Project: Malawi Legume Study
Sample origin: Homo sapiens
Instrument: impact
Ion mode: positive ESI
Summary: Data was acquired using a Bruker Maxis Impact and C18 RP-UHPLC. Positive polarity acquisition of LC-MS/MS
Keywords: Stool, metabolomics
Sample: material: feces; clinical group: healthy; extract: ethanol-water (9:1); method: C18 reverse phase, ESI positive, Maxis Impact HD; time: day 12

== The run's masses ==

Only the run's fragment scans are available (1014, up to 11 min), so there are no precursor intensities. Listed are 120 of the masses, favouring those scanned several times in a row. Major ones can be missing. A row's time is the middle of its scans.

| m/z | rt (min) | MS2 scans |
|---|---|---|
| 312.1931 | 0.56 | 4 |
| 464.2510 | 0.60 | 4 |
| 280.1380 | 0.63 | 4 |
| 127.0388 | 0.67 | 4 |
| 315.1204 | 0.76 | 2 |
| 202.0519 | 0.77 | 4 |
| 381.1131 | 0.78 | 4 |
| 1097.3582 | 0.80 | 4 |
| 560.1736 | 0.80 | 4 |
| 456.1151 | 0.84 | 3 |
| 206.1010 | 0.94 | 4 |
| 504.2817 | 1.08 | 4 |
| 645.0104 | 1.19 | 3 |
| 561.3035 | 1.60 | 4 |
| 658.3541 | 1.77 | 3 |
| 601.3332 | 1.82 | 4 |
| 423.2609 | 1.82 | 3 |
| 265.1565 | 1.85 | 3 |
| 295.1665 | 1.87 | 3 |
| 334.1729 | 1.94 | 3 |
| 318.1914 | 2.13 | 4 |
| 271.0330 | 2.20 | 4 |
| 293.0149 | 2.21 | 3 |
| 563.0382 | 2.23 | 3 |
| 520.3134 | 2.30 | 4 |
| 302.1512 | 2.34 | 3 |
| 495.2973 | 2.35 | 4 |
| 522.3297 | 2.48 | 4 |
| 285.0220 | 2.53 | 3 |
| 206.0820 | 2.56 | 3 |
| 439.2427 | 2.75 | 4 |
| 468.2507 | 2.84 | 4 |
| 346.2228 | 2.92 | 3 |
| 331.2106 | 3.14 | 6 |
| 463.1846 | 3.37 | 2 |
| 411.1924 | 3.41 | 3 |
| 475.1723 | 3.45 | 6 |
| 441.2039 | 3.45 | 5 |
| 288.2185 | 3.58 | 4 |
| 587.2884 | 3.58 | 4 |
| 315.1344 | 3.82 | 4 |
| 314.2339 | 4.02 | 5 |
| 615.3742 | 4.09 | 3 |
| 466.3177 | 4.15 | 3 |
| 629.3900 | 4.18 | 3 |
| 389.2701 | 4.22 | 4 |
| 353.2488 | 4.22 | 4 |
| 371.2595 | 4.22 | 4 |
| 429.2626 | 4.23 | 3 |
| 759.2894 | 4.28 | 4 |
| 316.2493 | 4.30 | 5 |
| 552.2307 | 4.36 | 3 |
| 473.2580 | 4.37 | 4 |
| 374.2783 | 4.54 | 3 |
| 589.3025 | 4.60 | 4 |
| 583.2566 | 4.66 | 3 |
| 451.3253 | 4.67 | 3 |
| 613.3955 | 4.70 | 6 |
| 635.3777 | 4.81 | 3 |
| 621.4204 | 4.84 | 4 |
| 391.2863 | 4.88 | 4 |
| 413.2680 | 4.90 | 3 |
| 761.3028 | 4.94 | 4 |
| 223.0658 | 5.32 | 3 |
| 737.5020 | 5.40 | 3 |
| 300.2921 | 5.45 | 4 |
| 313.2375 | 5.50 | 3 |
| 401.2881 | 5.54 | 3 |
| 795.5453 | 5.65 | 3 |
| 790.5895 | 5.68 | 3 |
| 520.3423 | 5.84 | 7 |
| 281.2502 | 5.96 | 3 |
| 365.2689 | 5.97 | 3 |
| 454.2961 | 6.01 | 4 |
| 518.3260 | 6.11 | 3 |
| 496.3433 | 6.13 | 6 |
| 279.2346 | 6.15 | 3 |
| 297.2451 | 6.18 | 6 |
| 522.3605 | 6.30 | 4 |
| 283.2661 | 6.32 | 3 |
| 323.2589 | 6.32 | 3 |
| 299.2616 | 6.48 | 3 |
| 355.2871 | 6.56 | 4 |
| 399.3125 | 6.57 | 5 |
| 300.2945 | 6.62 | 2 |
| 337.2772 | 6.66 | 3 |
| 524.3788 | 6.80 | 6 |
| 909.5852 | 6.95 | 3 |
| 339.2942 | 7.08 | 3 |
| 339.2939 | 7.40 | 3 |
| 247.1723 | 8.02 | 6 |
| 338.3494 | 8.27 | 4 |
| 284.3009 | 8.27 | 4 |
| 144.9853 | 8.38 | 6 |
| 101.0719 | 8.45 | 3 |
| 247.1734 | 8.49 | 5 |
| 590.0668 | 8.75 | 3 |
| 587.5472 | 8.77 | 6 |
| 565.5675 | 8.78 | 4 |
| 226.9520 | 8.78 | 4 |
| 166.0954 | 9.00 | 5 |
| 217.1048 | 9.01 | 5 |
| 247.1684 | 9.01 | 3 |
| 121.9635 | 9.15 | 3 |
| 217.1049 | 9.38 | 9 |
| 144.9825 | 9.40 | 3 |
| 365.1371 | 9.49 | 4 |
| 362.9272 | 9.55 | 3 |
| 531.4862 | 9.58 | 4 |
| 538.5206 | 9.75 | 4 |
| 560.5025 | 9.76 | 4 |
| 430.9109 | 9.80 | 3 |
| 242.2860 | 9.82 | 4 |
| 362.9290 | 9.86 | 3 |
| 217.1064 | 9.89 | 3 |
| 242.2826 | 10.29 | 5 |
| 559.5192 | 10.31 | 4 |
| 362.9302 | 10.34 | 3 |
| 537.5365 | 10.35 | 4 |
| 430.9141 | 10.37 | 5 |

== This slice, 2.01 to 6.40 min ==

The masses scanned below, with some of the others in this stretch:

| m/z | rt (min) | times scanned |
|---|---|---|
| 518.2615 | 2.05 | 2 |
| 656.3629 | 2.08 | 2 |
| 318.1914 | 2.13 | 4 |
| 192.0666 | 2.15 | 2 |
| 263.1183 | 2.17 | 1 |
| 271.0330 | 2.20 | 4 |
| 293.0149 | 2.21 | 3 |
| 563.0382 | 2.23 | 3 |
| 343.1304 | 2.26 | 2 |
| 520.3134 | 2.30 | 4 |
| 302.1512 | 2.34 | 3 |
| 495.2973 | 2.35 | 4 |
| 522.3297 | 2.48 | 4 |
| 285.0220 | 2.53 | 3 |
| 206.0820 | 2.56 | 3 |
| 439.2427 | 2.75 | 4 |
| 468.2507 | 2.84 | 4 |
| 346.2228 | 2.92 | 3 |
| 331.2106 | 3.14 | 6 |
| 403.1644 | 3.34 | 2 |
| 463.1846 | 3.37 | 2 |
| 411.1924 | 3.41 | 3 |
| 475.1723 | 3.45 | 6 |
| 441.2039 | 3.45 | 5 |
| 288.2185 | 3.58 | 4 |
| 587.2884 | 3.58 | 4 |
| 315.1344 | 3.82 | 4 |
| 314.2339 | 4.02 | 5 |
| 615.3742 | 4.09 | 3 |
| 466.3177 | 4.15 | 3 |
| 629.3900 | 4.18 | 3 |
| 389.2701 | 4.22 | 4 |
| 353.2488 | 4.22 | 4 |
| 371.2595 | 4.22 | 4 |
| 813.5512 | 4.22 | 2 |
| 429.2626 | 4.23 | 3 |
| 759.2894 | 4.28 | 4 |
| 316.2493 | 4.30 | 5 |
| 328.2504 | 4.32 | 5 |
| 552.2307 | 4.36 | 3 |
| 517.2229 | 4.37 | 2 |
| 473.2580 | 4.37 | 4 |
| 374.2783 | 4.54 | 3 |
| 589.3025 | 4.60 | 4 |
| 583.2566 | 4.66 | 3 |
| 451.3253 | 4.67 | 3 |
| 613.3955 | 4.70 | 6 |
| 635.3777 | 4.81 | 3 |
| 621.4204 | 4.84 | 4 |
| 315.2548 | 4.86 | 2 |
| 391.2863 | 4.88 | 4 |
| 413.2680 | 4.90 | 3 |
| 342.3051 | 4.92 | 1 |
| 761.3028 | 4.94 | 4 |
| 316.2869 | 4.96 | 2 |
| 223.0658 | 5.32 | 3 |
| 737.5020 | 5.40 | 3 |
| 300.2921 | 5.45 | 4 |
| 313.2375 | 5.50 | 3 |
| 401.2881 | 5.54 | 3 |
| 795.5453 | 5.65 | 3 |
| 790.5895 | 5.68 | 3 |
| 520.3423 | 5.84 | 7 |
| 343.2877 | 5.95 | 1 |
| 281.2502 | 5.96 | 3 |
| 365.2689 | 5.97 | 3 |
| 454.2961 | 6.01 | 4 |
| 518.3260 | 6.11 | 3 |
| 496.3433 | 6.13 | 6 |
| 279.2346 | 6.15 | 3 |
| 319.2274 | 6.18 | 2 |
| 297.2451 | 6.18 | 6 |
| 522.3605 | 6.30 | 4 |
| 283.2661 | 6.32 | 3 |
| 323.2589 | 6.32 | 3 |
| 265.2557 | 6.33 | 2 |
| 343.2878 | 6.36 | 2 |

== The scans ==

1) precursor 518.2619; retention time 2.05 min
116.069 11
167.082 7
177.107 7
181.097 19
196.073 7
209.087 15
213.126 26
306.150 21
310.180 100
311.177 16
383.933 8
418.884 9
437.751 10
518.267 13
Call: Likely formula C25H35N5O7 ([M+H]+, ion C25H36N5O7+). This scan alone may not settle the call.
Possible structures for C25H35N5O7 [M+H]+ (probability):
  0.15 O=C1CCC(C(=O)N2CCCC2C(=O)N2CCCC2C(=O)N2CCCC2C(=O)N2CCCC2C(=O)O)N1 (in silico)
  0.85 other
Peaks:
  m/z 167.082 C8H11N2O2+
  m/z 181.097 C9H13N2O2+
  m/z 209.087 C5H13N4O5+
  m/z 306.150 C20H20NO2+
  m/z 310.180 C20H24NO2+
  m/z 518.267 C25H36N5O7+ (precursor)

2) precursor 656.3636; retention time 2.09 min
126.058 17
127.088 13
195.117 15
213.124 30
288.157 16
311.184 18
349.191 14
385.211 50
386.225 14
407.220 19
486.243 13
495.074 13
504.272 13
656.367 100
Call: Likely formula C29H49N7O10 ([M+H]+, ion C29H50N7O10+). This scan alone may not settle the call.
Possible structures for C29H49N7O10 [M+H]+ (probability):
  0.12 CC(N)C(=O)NC(C(=O)NC(C(=O)N1CCCC1C(=O)N1CCCC1C(=O)NC(C(=O)NC(C)C(=O)O)C(C)O)C(C)O)C(C)C (in silico)
  0.88 other
Peaks:
  m/z 195.117 C15H15+
  m/z 213.124 C10H17N2O3+
  m/z 349.191 C22H25N2O2+
  m/z 386.225 C13H32N5O8+
  m/z 486.243 C22H36N3O9+
  m/z 504.272 C26H38N3O7+
  m/z 656.367 C29H50N7O10+ (precursor)

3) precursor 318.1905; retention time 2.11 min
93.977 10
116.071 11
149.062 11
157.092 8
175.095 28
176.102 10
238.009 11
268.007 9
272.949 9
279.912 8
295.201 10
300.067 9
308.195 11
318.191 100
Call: Tentative composition C15H28NO6+. This scan alone may not settle the call.

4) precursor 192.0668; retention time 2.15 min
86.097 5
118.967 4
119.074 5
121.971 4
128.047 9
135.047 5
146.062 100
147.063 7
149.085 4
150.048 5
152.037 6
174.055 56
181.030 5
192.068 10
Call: Ion formula C10H10NO3+; adduct and structure open. This scan alone may not settle the call.

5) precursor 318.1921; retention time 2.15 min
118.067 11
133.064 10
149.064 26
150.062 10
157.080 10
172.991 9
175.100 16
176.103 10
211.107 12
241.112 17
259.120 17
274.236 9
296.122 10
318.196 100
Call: Neutral losses: C3H9N to 259.120. No formula scored well. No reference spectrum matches.

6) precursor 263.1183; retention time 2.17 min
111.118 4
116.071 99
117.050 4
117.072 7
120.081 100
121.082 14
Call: By mass alone: 116.071 C5H10NO2+. No formula scored well. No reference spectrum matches.

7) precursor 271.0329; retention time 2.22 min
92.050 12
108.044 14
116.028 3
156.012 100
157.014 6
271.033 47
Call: [M+H]+, C9H10N4O2S2, Cc1nnc(NS(=O)(=O)c2ccc(N)cc2)s1, sulfamethizole [level 2] Regioisomers cannot be ruled out by MS2.
Peaks:
  m/z 92.050 C6H6N+ from *c1ccc(N)cc1
  m/z 108.044 C6H6NO+
  m/z 116.028 C3H6N3S+
  m/z 156.012 C6H6NO2S+ from *S(=O)(=O)c1ccc(N)cc1
  m/z 271.033 C9H11N4O2S2+ (precursor)

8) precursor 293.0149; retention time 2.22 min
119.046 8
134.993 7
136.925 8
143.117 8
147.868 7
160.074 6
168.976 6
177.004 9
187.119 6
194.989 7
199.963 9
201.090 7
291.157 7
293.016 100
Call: Appears at about the same time as scan 7, and the two masses fit one molecule, C9H10N4O2S2, as [M+H]+ there and [M+Na]+ here. The ion is then C9H10N4NaO2S2+.

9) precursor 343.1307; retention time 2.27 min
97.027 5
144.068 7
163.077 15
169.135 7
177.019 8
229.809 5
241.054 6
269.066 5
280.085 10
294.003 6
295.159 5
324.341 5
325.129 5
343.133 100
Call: By mass alone: 169.135 C9H17N2O+. No formula scored well. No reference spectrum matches.

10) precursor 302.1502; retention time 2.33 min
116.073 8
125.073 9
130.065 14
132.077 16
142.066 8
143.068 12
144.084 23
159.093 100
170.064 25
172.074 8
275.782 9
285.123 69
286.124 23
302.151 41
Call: [M+H]+ of C16H19N3O3; probably trp-pro, NC(Cc1c[nH]c2ccccc12)C(=O)N1CCCC1C(=O)O or a near isomer. This scan alone may not settle the call.
Peaks:
  m/z 130.065 C9H8N+
  m/z 132.077 C4H10N3O2+
  m/z 142.066 C10H8N+
  m/z 159.093 C10H11N2+
  m/z 285.123 C16H17N2O3+
  m/z 302.151 C16H20N3O3+ (precursor)

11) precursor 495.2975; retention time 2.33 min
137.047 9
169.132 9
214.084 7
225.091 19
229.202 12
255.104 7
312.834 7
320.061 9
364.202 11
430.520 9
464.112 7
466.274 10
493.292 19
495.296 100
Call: Tentative composition C28H39N4O4+. This scan alone may not settle the call.

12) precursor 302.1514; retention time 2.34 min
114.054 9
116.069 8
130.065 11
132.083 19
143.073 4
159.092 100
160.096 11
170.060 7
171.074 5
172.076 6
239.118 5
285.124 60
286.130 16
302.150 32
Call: [M+H]+ of C16H19N3O3; probably trp-pro, NC(Cc1c[nH]c2ccccc12)C(=O)N1CCCC1C(=O)O or a near isomer.
Peaks:
  m/z 130.065 C9H8N+
  m/z 159.092 C10H11N2+
  m/z 170.060 C11H8NO+
  m/z 172.076 C11H10NO+
  m/z 239.118 C15H15N2O+
  m/z 285.124 C16H17N2O3+
  m/z 302.150 C16H20N3O3+ (precursor)

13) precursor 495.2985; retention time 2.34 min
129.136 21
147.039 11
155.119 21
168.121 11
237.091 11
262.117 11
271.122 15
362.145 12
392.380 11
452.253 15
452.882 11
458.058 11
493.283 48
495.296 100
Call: Ion formula C28H39N4O4+; adduct and structure open. This scan alone may not settle the call.

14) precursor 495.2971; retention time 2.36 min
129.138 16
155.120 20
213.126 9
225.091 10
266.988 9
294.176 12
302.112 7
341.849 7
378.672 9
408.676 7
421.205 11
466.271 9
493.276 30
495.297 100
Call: Tentative composition C28H39N4O4+. This scan alone may not settle the call.

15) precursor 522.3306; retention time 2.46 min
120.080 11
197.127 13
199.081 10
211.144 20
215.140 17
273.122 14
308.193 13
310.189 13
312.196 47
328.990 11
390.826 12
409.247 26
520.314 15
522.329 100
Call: Likely formula C26H43N5O6 ([M+H]+, ion C26H44N5O6+). This scan alone may not settle the call.
Possible structures for C26H43N5O6 [M+H]+ (probability):
  0.08 CCC(C)C(N)C(=O)N1CCCC1C(=O)N1CCCC1C(=O)N1CCCC1C(=O)NC(C(=O)O)C(C)C (in silico)
  0.07 CC(C)CC(N)C(=O)N1CCCC1C(=O)N1CCCC1C(=O)N1CCCC1C(=O)NC(C(=O)O)C(C)C (in silico)
  0.85 other
Peaks:
  m/z 120.080 C8H10N+
  m/z 211.144 C11H19N2O2+
  m/z 215.140 C10H19N2O3+
  m/z 308.193 C11H26N5O5+
  m/z 310.189 C14H24N5O3+
  m/z 312.196 C20H26NO2+
  m/z 522.329 C26H44N5O6+ (precursor)

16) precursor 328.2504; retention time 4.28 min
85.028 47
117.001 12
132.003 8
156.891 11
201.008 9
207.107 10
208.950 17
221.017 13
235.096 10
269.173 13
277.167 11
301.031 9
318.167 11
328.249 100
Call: Tentative composition C18H34NO4+. This scan alone may not settle the call.

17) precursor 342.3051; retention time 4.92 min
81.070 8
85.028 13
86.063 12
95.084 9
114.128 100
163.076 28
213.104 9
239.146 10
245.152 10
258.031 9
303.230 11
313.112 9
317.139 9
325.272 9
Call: By mass alone: 114.128 C7H16N+, 81.070 C6H9+. No formula scored well. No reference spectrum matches.

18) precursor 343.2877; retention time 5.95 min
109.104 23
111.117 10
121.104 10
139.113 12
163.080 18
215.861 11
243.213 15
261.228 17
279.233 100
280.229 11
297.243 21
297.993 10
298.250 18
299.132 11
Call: By mass alone: 111.117 C8H15+. No formula scored well. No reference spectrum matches.

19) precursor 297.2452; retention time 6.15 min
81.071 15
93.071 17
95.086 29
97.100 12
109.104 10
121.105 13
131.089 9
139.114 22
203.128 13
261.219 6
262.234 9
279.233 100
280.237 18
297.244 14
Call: Likely formula C18H32O3 ([M+H]+, ion C18H33O3+). This scan alone may not settle the call.
Peaks:
  m/z 81.071 C6H9+
  m/z 93.071 C7H9+
  m/z 95.086 C7H11+
  m/z 97.100 C7H13+
  m/z 279.233 C18H31O2+
  m/z 297.244 C18H33O3+ (precursor)

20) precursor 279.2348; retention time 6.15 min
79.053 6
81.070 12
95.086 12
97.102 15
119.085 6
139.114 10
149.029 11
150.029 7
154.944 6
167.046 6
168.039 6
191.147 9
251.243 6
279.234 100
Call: No formula scored well. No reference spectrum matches.

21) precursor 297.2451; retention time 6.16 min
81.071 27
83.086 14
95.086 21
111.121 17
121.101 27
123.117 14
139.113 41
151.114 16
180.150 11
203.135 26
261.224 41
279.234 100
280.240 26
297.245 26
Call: Ion formula C18H33O3+; adduct and structure open. This scan alone may not settle the call.

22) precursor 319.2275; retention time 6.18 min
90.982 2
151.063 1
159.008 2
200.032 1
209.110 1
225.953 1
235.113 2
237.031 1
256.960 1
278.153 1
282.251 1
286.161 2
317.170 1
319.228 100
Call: Elutes with scan 19, and together they fit one molecule, C18H32O3, as [M+H]+ there and [M+Na]+ here. Without that clue: Tentative composition C20H31O3+. This scan alone may not settle the call.

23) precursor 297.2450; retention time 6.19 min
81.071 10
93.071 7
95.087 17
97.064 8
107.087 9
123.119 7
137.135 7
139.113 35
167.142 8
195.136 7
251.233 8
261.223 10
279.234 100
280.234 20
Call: Likely formula C18H32O3 ([M+H]+, ion C18H33O3+).
Peaks:
  m/z 93.071 C7H9+
  m/z 95.087 C7H11+
  m/z 97.064 C6H9O+
  m/z 107.087 C8H11+
  m/z 139.113 C9H15O+
  m/z 261.223 C18H29O+
  m/z 279.234 C18H31O2+

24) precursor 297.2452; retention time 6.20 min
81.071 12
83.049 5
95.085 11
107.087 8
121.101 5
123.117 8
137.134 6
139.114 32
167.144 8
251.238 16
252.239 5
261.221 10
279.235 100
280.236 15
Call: Ion formula C18H33O3+; adduct and structure open. This scan alone may not settle the call.

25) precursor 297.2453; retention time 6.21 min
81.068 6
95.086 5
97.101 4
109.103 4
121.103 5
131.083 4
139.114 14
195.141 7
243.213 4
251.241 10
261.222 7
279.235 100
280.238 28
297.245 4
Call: Ion formula C18H33O3+; adduct and structure open. This scan alone may not settle the call.

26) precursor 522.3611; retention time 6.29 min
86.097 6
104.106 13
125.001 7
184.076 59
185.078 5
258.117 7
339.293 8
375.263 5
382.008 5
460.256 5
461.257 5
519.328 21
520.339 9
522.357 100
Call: By mass alone: 104.106 C5H14NO+, 86.097 C5H12N+. Commonly read as 104.106 (choline), though other structures fit. No formula scored well. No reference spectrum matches.

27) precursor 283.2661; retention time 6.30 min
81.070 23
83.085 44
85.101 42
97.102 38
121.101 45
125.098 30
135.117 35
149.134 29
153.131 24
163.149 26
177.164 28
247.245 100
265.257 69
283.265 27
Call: Ion formula C18H35O2+; adduct and structure open.

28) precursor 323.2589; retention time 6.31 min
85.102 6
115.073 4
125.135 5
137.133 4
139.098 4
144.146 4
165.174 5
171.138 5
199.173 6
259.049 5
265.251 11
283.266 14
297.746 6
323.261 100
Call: By mass alone: 137.133 C10H17+, 85.102 C6H13+. No formula scored well. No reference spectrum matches.

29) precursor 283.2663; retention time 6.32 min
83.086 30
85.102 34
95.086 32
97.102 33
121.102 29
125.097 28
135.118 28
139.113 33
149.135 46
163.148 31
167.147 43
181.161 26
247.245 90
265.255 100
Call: Neutral losses: H2O to 265.255, 2 H2O to 247.245. By mass alone: 139.113 C9H15O+, 83.086 C6H11+. No formula scored well. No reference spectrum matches.

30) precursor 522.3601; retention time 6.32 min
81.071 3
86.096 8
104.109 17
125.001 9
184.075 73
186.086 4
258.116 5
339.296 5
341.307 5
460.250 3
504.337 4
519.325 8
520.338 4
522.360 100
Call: Ion formula C26H53NO7P+; adduct and structure open. This scan alone may not settle the call.
Peaks:
  m/z 81.071 C6H9+
  m/z 86.096 C5H12N+
  m/z 125.001 C2H6O4P+
  m/z 184.075 C12H10NO+
  m/z 522.360 C26H53NO7P+ (precursor)

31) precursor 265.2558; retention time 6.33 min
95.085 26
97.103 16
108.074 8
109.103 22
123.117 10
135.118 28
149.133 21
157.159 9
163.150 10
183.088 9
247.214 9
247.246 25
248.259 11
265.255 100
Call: Neutral losses: H2O to 247.246. No formula scored well. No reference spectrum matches.

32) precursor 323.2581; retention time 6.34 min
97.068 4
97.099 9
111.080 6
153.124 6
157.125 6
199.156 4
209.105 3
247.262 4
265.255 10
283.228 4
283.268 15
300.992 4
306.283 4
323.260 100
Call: Tentative composition C20H35O3+.

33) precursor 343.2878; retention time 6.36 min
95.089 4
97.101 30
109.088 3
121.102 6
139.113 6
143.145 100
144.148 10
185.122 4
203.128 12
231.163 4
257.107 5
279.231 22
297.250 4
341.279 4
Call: By mass alone: 139.113 C9H15O+, 121.102 C9H13+, 97.101 C7H13+. No formula scored well. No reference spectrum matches.

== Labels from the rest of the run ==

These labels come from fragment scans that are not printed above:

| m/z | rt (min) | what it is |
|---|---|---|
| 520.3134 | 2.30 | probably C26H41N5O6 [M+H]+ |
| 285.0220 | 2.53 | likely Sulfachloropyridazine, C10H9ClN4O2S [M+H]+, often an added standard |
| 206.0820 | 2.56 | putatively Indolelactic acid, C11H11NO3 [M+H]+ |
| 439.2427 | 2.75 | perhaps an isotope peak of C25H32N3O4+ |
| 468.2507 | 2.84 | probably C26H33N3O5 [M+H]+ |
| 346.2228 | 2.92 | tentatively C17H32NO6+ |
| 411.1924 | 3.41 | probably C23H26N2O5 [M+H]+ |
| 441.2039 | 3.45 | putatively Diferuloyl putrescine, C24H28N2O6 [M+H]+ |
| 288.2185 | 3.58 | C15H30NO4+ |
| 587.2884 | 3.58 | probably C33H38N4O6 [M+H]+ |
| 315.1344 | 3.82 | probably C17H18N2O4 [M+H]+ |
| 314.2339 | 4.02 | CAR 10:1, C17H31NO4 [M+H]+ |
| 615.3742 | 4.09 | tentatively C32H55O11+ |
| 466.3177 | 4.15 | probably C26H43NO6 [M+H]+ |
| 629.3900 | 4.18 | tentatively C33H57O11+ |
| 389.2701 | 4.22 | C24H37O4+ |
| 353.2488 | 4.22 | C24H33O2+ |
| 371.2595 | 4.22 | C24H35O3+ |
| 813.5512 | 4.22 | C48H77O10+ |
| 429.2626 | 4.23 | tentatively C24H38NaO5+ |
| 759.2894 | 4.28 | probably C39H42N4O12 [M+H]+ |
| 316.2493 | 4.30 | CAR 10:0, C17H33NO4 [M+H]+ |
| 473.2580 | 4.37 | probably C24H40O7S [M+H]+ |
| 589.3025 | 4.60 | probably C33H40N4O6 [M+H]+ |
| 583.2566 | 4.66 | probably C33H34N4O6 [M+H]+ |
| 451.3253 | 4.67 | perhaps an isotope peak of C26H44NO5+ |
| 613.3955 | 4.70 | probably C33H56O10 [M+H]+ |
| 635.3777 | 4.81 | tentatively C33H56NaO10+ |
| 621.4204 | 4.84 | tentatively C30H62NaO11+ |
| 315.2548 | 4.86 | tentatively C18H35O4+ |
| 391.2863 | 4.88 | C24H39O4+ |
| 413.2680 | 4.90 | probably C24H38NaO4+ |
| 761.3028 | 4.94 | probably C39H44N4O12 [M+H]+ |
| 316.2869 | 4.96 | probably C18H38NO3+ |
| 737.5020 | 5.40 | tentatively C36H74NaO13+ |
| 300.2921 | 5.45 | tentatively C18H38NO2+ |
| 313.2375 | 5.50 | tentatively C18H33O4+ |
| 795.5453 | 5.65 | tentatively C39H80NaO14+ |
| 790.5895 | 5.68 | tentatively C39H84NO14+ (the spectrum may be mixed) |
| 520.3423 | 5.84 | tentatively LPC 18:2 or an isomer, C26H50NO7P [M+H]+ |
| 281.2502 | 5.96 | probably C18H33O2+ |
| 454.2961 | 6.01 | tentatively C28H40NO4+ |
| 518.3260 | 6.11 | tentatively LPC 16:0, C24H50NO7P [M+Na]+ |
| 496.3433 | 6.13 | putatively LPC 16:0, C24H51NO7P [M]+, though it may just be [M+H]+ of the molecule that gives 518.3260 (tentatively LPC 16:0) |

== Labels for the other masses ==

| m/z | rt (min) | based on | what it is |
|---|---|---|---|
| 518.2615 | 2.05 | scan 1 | probably C25H35N5O7 [M+H]+ |
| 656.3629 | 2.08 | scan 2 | probably C29H49N7O10 [M+H]+ |
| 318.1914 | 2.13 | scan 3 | tentatively C15H28NO6+ |
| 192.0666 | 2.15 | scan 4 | probably C10H10NO3+ |
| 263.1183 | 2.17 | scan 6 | unknown |
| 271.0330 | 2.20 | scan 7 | putatively sulfamethizole, C9H10N4O2S2 [M+H]+, often an added standard |
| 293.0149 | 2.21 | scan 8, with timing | probably [M+Na]+ of the molecule that gives 271.0330 (putatively sulfamethizole), often an added standard |
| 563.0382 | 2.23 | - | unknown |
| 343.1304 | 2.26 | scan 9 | unknown |
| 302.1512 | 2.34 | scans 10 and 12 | likely trp-pro or an isomer, C16H19N3O3 [M+H]+ |
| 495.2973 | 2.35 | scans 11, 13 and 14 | tentatively C28H39N4O4+ |
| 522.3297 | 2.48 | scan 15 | probably C26H43N5O6 [M+H]+ |
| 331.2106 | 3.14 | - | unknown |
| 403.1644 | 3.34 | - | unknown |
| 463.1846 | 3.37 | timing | probably [M+Na]+ of the molecule that gives 441.2039 (putatively Diferuloyl putrescine) |
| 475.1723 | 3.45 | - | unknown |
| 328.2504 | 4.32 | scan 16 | tentatively C18H34NO4+ |
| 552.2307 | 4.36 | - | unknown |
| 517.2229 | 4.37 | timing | probably [M+2Na-H]+ of the molecule that gives 473.2580 (C24H40O7S) |
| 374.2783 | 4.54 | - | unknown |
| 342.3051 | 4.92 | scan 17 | unknown |
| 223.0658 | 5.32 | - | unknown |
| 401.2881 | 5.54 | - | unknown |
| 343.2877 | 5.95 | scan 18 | unknown |
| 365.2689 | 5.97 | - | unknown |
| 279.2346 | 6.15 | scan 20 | unknown |
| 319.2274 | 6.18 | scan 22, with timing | tentatively C20H31O3+, though it may just be [M+Na]+ of the molecule that gives 297.2451 (C18H32O3) |
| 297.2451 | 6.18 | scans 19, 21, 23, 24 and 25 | probably C18H32O3 [M+H]+ |
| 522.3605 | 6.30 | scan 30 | probably C26H53NO7P+ |
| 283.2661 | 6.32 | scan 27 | probably C18H35O2+ |
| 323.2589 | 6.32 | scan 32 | tentatively C20H35O3+ |
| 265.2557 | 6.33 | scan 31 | unknown |
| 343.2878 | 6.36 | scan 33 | unknown |

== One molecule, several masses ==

- At 2.20 min, 2 masses probably come from one molecule, putatively sulfamethizole (C9H10N4O2S2), often an added standard: 271.0330 [M+H]+ and 293.0149 [M+Na]+.
- At 3.45 min, 2 masses probably come from one molecule, putatively Diferuloyl putrescine (C24H28N2O6): 441.2039 [M+H]+ and 463.1846 [M+Na]+.
- At 4.37 min, 2 masses probably come from one molecule, C24H40O7S: 473.2580 [M+H]+ and 517.2229 [M+2Na-H]+.